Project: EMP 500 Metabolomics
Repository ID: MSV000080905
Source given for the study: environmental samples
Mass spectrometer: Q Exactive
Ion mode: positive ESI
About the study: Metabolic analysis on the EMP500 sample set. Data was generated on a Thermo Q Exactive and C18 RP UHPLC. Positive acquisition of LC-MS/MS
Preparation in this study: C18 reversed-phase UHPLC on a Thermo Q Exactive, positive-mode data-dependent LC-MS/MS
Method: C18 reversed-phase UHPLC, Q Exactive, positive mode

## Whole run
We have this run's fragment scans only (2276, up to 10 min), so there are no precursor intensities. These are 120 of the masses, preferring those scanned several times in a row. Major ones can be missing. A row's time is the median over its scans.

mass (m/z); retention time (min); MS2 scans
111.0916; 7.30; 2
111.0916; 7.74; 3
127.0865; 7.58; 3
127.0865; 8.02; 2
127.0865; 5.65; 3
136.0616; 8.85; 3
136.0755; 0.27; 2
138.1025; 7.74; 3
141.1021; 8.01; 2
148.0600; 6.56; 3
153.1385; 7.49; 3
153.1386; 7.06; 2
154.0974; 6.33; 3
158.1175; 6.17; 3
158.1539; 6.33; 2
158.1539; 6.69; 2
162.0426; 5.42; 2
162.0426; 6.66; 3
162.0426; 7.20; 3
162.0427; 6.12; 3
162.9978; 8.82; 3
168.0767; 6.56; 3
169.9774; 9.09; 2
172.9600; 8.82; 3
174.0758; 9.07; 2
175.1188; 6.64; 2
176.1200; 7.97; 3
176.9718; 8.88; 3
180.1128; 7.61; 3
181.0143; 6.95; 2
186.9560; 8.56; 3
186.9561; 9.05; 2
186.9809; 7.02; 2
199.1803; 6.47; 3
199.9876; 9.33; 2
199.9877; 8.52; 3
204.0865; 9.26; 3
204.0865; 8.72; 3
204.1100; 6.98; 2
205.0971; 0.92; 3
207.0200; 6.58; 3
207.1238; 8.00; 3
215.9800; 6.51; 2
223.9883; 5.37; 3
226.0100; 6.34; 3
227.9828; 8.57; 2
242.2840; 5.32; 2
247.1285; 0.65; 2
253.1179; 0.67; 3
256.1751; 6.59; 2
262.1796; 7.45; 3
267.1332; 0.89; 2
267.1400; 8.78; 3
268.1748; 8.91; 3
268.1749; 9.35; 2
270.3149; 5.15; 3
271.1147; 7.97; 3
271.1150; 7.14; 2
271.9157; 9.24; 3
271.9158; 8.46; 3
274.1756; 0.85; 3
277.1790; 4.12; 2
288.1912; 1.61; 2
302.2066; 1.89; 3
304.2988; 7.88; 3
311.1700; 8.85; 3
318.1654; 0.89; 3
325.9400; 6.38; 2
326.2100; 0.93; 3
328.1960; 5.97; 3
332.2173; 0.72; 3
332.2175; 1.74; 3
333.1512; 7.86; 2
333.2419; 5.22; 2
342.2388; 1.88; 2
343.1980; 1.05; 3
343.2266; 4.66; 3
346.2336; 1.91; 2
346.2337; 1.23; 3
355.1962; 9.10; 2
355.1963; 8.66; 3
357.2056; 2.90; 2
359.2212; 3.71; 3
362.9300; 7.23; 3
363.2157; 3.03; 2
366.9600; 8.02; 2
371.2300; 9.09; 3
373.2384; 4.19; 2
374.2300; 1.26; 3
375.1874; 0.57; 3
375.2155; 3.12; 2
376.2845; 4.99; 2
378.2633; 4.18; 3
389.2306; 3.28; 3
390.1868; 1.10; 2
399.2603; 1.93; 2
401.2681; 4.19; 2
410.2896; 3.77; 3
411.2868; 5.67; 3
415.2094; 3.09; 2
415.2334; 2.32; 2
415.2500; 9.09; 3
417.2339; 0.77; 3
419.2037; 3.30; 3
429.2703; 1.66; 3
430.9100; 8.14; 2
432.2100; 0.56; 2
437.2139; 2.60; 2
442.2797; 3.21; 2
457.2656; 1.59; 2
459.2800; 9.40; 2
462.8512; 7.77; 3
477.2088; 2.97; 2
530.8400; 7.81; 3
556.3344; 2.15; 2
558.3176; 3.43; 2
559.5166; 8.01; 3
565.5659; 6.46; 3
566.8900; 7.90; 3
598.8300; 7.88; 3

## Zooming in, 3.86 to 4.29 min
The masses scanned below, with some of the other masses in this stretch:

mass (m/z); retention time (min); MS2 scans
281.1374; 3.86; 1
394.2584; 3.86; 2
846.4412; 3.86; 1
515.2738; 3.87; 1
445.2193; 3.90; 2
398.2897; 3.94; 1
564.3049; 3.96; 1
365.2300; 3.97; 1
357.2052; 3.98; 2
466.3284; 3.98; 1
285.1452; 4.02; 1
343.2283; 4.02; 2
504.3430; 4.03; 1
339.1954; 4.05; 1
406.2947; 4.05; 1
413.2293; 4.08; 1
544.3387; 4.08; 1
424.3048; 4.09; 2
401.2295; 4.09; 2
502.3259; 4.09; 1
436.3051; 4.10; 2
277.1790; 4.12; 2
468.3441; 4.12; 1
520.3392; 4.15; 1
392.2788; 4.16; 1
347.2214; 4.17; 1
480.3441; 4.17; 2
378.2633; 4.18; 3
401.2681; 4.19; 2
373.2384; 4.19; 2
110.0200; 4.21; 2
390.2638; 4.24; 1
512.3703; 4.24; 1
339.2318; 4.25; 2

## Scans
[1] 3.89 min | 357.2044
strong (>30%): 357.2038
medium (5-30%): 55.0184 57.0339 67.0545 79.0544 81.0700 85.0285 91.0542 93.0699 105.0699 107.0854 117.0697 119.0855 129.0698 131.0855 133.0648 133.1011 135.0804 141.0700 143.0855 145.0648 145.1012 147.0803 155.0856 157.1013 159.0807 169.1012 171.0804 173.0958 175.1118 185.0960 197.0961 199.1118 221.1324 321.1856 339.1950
Best ion formula, uncertain: C22H29O4+. (p = 0.53).
Fragment ions:
- m/z 357.2038 precursor
- m/z 339.1950 C22H27O3+ loss of H2O
- m/z 321.1856 C22H25O2+ loss of 2 H2O
- m/z 221.1324 C17H17+
- m/z 199.1118 C14H15O+
- m/z 197.0961 C14H13O+
- m/z 185.0960 C13H13O+
- m/z 175.1118 C12H15O+
- m/z 173.0958 C12H13O+
- m/z 171.0804 C12H11O+
- m/z 169.1012 C13H13+
- m/z 159.0807 C11H11O+
- m/z 157.1013 C12H13+
- m/z 155.0856 C12H11+
- m/z 147.0803 C10H11O+
- m/z 145.1012 C11H13+
- m/z 145.0648 C10H9O+
- m/z 143.0855 C11H11+
- m/z 141.0700 C11H9+
- m/z 135.0804 C9H11O+
- m/z 133.1011 C10H13+
- m/z 133.0648 C9H9O+
- m/z 131.0855 C10H11+
- m/z 129.0698 C10H9+
- m/z 119.0855 C9H11+
- m/z 117.0697 C9H9+
- m/z 107.0854 C8H11+
- m/z 105.0699 C8H9+
- m/z 93.0699 C7H9+
- m/z 91.0542 C7H7+
- m/z 85.0285 C4H5O2+
- m/z 81.0700 C6H9+
- m/z 79.0544 C6H7+
- m/z 67.0545 C5H7+
- m/z 57.0339 C3H5O+
- m/z 55.0184 C3H3O+

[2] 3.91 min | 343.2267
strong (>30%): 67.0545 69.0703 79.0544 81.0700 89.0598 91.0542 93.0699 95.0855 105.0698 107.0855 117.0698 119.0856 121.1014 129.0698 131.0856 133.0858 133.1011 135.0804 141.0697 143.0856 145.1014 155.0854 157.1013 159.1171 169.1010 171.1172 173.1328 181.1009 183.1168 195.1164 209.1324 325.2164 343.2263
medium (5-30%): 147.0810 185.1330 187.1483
Composition C22H31O3+; not identified further. (p = 1.00).
Fragment ions:
- m/z 343.2263 precursor
- m/z 325.2164 C22H29O2+ loss of H2O
- m/z 209.1324 C16H17+
- m/z 195.1164 C15H15+
- m/z 187.1483 C14H19+
- m/z 185.1330 C14H17+
- m/z 183.1168 C14H15+
- m/z 181.1009 C14H13+
- m/z 173.1328 C13H17+
- m/z 171.1172 C13H15+
- m/z 169.1010 C13H13+
- m/z 159.1171 C12H15+
- m/z 157.1013 C12H13+
- m/z 155.0854 C12H11+
- m/z 147.0810 C10H11O+
- m/z 145.1014 C11H13+
- m/z 143.0856 C11H11+
- m/z 141.0697 C11H9+
- m/z 135.0804 C9H11O+
- m/z 133.1011 C10H13+
- m/z 131.0856 C10H11+
- m/z 129.0698 C10H9+
- m/z 121.1014 C9H13+
- m/z 119.0856 C9H11+
- m/z 117.0698 C9H9+
- m/z 107.0855 C8H11+
- m/z 105.0698 C8H9+
- m/z 95.0855 C7H11+
- m/z 93.0699 C7H9+
- m/z 91.0542 C7H7+
- m/z 81.0700 C6H9+
- m/z 79.0544 C6H7+
- m/z 69.0703 C5H9+
- m/z 67.0545 C5H7+
Chance of each structure for C22H32O4 [M+H-H2O]+:
- 0.17 Iloprost, CC#CCC(C)C(O)C=CC1C(O)CC2CC(=CCCCC(=O)O)CC21
- 0.83 not listed

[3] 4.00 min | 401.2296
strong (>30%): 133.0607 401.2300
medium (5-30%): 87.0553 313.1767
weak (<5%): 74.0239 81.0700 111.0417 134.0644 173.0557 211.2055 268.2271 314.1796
Composition C22H34NaO5+; not identified further. A better scan would help confirm this.

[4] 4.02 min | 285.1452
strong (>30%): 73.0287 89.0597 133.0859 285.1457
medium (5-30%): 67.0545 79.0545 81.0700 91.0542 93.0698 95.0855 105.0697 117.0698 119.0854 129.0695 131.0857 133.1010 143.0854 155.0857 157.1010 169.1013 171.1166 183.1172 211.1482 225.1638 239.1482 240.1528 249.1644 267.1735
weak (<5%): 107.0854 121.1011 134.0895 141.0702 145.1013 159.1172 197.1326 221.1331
Best ion formula, uncertain: C16H22NaO3+. (p = 0.55).
Fragment ions:
- m/z 285.1457 precursor
- m/z 211.1482 C16H19+
- m/z 197.1326 C15H17+
- m/z 183.1172 C14H15+
- m/z 171.1166 C13H15+
- m/z 169.1013 C13H13+
- m/z 159.1172 C12H15+
- m/z 157.1010 C12H13+
- m/z 155.0857 C12H11+
- m/z 145.1013 C11H13+
- m/z 143.0854 C11H11+
- m/z 141.0702 C11H9+
- m/z 133.1010 C10H13+
- m/z 131.0857 C10H11+
- m/z 129.0695 C10H9+
- m/z 121.1011 C9H13+
- m/z 119.0854 C9H11+
- m/z 117.0698 C9H9+
- m/z 107.0854 C8H11+
- m/z 105.0697 C8H9+
- m/z 95.0855 C7H11+
- m/z 93.0698 C7H9+
- m/z 91.0542 C7H7+
- m/z 81.0700 C6H9+
- m/z 79.0545 C6H7+
- m/z 73.0287 C3H5O2+
- m/z 67.0545 C5H7+

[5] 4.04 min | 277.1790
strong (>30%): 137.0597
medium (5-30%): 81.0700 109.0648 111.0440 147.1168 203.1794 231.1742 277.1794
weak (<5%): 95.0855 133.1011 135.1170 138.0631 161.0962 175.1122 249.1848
Composition C17H25O3+; not identified further. (p = 1.00).
Fragment ions:
- m/z 277.1794 precursor
- m/z 249.1848 C16H25O2+ loss of CO
- m/z 231.1742 C16H23O+ loss of CH2O2
- m/z 203.1794 C15H23+ loss of C2H2O3
- m/z 175.1122 C12H15O+
- m/z 161.0962 C11H13O+
- m/z 147.1168 C11H15+
- m/z 137.0597 C8H9O2+
- m/z 135.1170 C10H15+
- m/z 133.1011 C10H13+
- m/z 111.0440 C6H7O2+
- m/z 109.0648 C7H9O+
- m/z 95.0855 C7H11+
- m/z 81.0700 C6H9+

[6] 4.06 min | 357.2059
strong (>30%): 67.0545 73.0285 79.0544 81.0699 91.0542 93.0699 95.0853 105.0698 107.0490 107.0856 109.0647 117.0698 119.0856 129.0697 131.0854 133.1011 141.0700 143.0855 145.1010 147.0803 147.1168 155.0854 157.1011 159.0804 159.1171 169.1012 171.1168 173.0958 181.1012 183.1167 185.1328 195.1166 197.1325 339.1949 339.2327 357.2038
Composition C22H29O4+; not identified further. (p = 1.00).
Fragment ions:
- m/z 357.2038 precursor
- m/z 339.1949 C22H27O3+ loss of H2O
- m/z 197.1325 C15H17+
- m/z 195.1166 C15H15+
- m/z 185.1328 C14H17+
- m/z 183.1167 C14H15+
- m/z 181.1012 C14H13+
- m/z 173.0958 C12H13O+
- m/z 171.1168 C13H15+
- m/z 169.1012 C13H13+
- m/z 159.1171 C12H15+
- m/z 159.0804 C11H11O+
- m/z 157.1011 C12H13+
- m/z 155.0854 C12H11+
- m/z 147.1168 C11H15+
- m/z 147.0803 C10H11O+
- m/z 145.1010 C11H13+
- m/z 143.0855 C11H11+
- m/z 141.0700 C11H9+
- m/z 133.1011 C10H13+
- m/z 131.0854 C10H11+
- m/z 129.0697 C10H9+
- m/z 119.0856 C9H11+
- m/z 117.0698 C9H9+
- m/z 109.0647 C7H9O+
- m/z 107.0856 C8H11+
- m/z 107.0490 C7H7O+
- m/z 105.0698 C8H9+
- m/z 95.0853 C7H11+
- m/z 93.0699 C7H9+
- m/z 91.0542 C7H7+
- m/z 81.0699 C6H9+
- m/z 79.0544 C6H7+
- m/z 73.0285 C3H5O2+
- m/z 67.0545 C5H7+

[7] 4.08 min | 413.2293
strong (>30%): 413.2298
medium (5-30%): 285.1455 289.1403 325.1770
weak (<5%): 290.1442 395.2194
[M+Na]+ of C23H34O5; best candidate, uncertain: CC1C=C2C=CC(C)C(CCC3CC(O)CC(=O)O3)C2C(OC(=O)C(C)C)C1. (p = 0.54).
Fragment ions:
- m/z 413.2298 precursor
- m/z 395.2194 C23H32NaO4+ loss of H2O
- m/z 325.1770 C19H26NaO3+ loss of C4H8O2
- m/z 289.1403 C15H22NaO4+
- m/z 285.1455 C16H22NaO3+
Chance of each structure for C23H34O5 [M+Na]+:
- 0.54 CC1C=C2C=CC(C)C(CCC3CC(O)CC(=O)O3)C2C(OC(=O)C(C)C)C1
- 0.46 not listed

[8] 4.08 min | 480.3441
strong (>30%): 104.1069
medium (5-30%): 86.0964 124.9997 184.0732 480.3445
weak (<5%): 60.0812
Composition C24H51NO6P+; not identified further. (p = 1.00).
Fragment ions:
- m/z 480.3445 precursor
- m/z 184.0732 C5H15NO4P+
- m/z 124.9997 C2H6O4P+
- m/z 104.1069 C5H14NO+
- m/z 86.0964 C5H12N+
- m/z 60.0812 C3H10N+

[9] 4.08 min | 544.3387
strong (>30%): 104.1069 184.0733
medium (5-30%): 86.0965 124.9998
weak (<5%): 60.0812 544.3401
Level 3: LPC 20:4 | C28H50NO7P | [M+H]+.
Fragment ions:
- m/z 544.3401 precursor
- m/z 184.0733 C5H15NO4P+
- m/z 124.9998 C2H6O4P+
- m/z 104.1069 C5H14NO+
- m/z 86.0965 C5H12N+
- m/z 60.0812 C3H10N+

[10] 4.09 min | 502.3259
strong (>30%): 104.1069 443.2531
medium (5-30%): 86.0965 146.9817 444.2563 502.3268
Likely formula C24H50NO6P ([M+Na]+, ion C24H50NNaO6P+). (p = 1.00).
Fragment ions:
- m/z 502.3268 precursor
- m/z 443.2531 C21H41NaO6P+ loss of C3H9N
- m/z 146.9817 C2H5NaO4P+
- m/z 104.1069 C5H14NO+
- m/z 86.0965 C5H12N+

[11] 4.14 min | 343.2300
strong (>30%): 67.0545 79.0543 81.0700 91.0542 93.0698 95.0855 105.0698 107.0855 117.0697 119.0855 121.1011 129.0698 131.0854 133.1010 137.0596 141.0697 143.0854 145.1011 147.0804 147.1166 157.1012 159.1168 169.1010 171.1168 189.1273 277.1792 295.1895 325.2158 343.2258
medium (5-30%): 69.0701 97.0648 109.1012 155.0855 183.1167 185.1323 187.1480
By mass alone: 143.0854 C11H11+, 141.0697 C11H9+, 133.1010 C10H13+, 131.0854 C10H11+, 129.0698 C10H9+, 121.1011 C9H13+, 119.0855 C9H11+, 117.0697 C9H9+, 109.1012 C8H13+, 107.0855 C8H11+, 105.0698 C8H9+, 97.0648 C6H9O+, 95.0855 C7H11+, 93.0698 C7H9+, 91.0542 C7H7+, 81.0700 C6H9+, 79.0543 C6H7+, 69.0701 C5H9+, 67.0545 C5H7+.

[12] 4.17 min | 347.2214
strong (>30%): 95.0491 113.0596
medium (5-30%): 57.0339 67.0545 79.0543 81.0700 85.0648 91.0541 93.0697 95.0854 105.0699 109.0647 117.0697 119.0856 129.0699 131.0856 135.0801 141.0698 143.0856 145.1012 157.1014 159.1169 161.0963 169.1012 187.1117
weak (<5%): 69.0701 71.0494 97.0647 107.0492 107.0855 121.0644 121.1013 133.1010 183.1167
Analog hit: hydroxyprogesterone | CC(=O)C1(O)CCC2C3CCC4=CC(=O)CCC4(C)C3CCC21C | [M+H]+ | delta +15.9949 | +O. (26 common, 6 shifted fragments) Ion C21H31O4+, neutral C21H30O4. The scaffold is a hypothesis.
Fragment ions:
- m/z 187.1117 C13H15O+
- m/z 183.1167 C14H15+
- m/z 169.1012 C13H13+
- m/z 161.0963 C11H13O+
- m/z 159.1169 C12H15+
- m/z 157.1014 C12H13+
- m/z 145.1012 C11H13+
- m/z 143.0856 C11H11+
- m/z 135.0801 C9H11O+
- m/z 133.1010 C10H13+
- m/z 131.0856 C10H11+
- m/z 129.0699 C10H9+
- m/z 121.1013 C9H13+
- m/z 121.0644 C8H9O+
- m/z 119.0856 C9H11+
- m/z 117.0697 C9H9+
- m/z 113.0596 C6H9O2+
- m/z 109.0647 C7H9O+
- m/z 107.0855 C8H11+
- m/z 107.0492 C7H7O+
- m/z 105.0699 C8H9+
- m/z 97.0647 C6H9O+
- m/z 95.0854 C7H11+
- m/z 95.0491 C6H7O+
- m/z 93.0697 C7H9+
- m/z 91.0541 C7H7+
- m/z 85.0648 C5H9O+
- m/z 81.0700 C6H9+
- m/z 79.0543 C6H7+
- m/z 71.0494 C4H7O+
- m/z 69.0701 C5H9+
- m/z 67.0545 C5H7+

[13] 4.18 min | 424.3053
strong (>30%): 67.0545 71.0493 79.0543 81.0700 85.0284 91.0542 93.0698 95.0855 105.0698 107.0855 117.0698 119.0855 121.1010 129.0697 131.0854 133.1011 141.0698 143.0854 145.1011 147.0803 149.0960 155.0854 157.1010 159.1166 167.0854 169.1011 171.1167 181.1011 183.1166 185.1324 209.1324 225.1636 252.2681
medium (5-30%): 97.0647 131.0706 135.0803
Composition C24H42NO5+; not identified further. (p = 1.00).
Fragment ions:
- m/z 252.2681 C17H34N+
- m/z 225.1636 C17H21+
- m/z 209.1324 C16H17+
- m/z 185.1324 C14H17+
- m/z 183.1166 C14H15+
- m/z 181.1011 C14H13+
- m/z 171.1167 C13H15+
- m/z 169.1011 C13H13+
- m/z 167.0854 C13H11+
- m/z 159.1166 C12H15+
- m/z 157.1010 C12H13+
- m/z 155.0854 C12H11+
- m/z 149.0960 C10H13O+
- m/z 147.0803 C10H11O+
- m/z 145.1011 C11H13+
- m/z 143.0854 C11H11+
- m/z 141.0698 C11H9+
- m/z 135.0803 C9H11O+
- m/z 133.1011 C10H13+
- m/z 131.0854 C10H11+
- m/z 131.0706 C6H11O3+
- m/z 129.0697 C10H9+
- m/z 121.1010 C9H13+
- m/z 119.0855 C9H11+
- m/z 117.0698 C9H9+
- m/z 107.0855 C8H11+
- m/z 105.0698 C8H9+
- m/z 97.0647 C6H9O+
- m/z 95.0855 C7H11+
- m/z 93.0698 C7H9+
- m/z 91.0542 C7H7+
- m/z 85.0284 C4H5O2+
- m/z 81.0700 C6H9+
- m/z 79.0543 C6H7+
- m/z 71.0493 C4H7O+
- m/z 67.0545 C5H7+

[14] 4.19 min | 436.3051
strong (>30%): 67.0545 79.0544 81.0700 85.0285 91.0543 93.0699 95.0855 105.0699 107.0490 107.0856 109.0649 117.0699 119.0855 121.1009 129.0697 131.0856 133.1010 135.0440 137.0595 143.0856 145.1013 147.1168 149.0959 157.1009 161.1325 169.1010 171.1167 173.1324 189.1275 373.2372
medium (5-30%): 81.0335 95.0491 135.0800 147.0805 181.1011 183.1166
Composition C25H42NO5+; not identified further. (p = 0.97).
Fragment ions:
- m/z 373.2372 C23H33O4+
- m/z 189.1275 C13H17O+
- m/z 183.1166 C14H15+
- m/z 181.1011 C14H13+
- m/z 173.1324 C13H17+
- m/z 171.1167 C13H15+
- m/z 169.1010 C13H13+
- m/z 161.1325 C12H17+
- m/z 157.1009 C12H13+
- m/z 149.0959 C10H13O+
- m/z 147.1168 C11H15+
- m/z 147.0805 C10H11O+
- m/z 145.1013 C11H13+
- m/z 143.0856 C11H11+
- m/z 137.0595 C8H9O2+
- m/z 135.0800 C9H11O+
- m/z 135.0440 C8H7O2+
- m/z 133.1010 C10H13+
- m/z 131.0856 C10H11+
- m/z 129.0697 C10H9+
- m/z 121.1009 C9H13+
- m/z 119.0855 C9H11+
- m/z 117.0699 C9H9+
- m/z 109.0649 C7H9O+
- m/z 107.0856 C8H11+
- m/z 107.0490 C7H7O+
- m/z 105.0699 C8H9+
- m/z 95.0855 C7H11+
- m/z 95.0491 C6H7O+
- m/z 93.0699 C7H9+
- m/z 91.0543 C7H7+
- m/z 85.0285 C4H5O2+
- m/z 81.0700 C6H9+
- m/z 81.0335 C5H5O+
- m/z 79.0544 C6H7+
- m/z 67.0545 C5H7+

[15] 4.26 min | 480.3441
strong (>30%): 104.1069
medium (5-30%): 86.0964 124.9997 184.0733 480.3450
Appears at about the same time as scan 10, and the two masses fit one molecule, C24H50NO6P, as [M+Na]+ there and [M+H]+ here. So this ion is probably C24H51NO6P+.
Fragment ions:
- m/z 480.3450 precursor
- m/z 184.0733 C5H15NO4P+
- m/z 124.9997 C2H6O4P+
- m/z 104.1069 C5H14NO+
- m/z 86.0964 C5H12N+

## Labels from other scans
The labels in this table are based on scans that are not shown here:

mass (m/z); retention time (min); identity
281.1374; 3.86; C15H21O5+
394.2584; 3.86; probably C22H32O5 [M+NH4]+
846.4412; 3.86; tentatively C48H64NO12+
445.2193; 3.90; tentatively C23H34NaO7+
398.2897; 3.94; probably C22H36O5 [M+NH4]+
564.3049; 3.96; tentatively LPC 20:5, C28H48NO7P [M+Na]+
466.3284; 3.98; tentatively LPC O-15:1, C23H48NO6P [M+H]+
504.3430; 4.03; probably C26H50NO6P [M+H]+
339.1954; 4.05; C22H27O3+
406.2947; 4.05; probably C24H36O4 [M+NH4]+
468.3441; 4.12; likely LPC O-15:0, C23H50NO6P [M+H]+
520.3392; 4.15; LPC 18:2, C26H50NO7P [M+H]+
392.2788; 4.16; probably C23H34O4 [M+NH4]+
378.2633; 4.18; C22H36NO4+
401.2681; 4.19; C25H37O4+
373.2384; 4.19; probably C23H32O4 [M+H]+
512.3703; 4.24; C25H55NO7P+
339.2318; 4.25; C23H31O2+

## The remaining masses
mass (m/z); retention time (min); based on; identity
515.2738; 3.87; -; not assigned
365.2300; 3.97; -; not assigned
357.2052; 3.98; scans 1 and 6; tentatively C22H29O4+
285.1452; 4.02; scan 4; tentatively C16H22NaO3+
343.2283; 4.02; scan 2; C22H31O3+
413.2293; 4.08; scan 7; tentatively CC1C=C2C=CC(C)C(CCC3CC(O)CC(=O)O3)C2C(OC(=O)C(C)C)C1, C23H34O5 [M+Na]+
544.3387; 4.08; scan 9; LPC 20:4, C28H50NO7P [M+H]+
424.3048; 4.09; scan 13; C24H42NO5+
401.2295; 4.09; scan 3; probably C22H34NaO5+
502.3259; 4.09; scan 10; probably C24H50NO6P [M+Na]+
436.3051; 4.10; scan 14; C25H42NO5+
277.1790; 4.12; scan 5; C17H25O3+
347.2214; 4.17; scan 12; probably C21H30O4 [M+H]+
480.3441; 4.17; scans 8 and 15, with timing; probably [M+H]+ of the molecule that gives 502.3259 (C24H50NO6P)
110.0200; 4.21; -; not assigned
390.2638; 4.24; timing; probably [M+NH4]+ of the molecule that gives 373.2384 (C23H32O4)

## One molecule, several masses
- At 4.09 min, 2 masses probably come from one molecule, C24H50NO6P: 502.3259 [M+Na]+ and 480.3441 [M+H]+.
- At 4.19 min, 2 masses probably come from one molecule, C23H32O4: 373.2384 [M+H]+ and 390.2638 [M+NH4]+.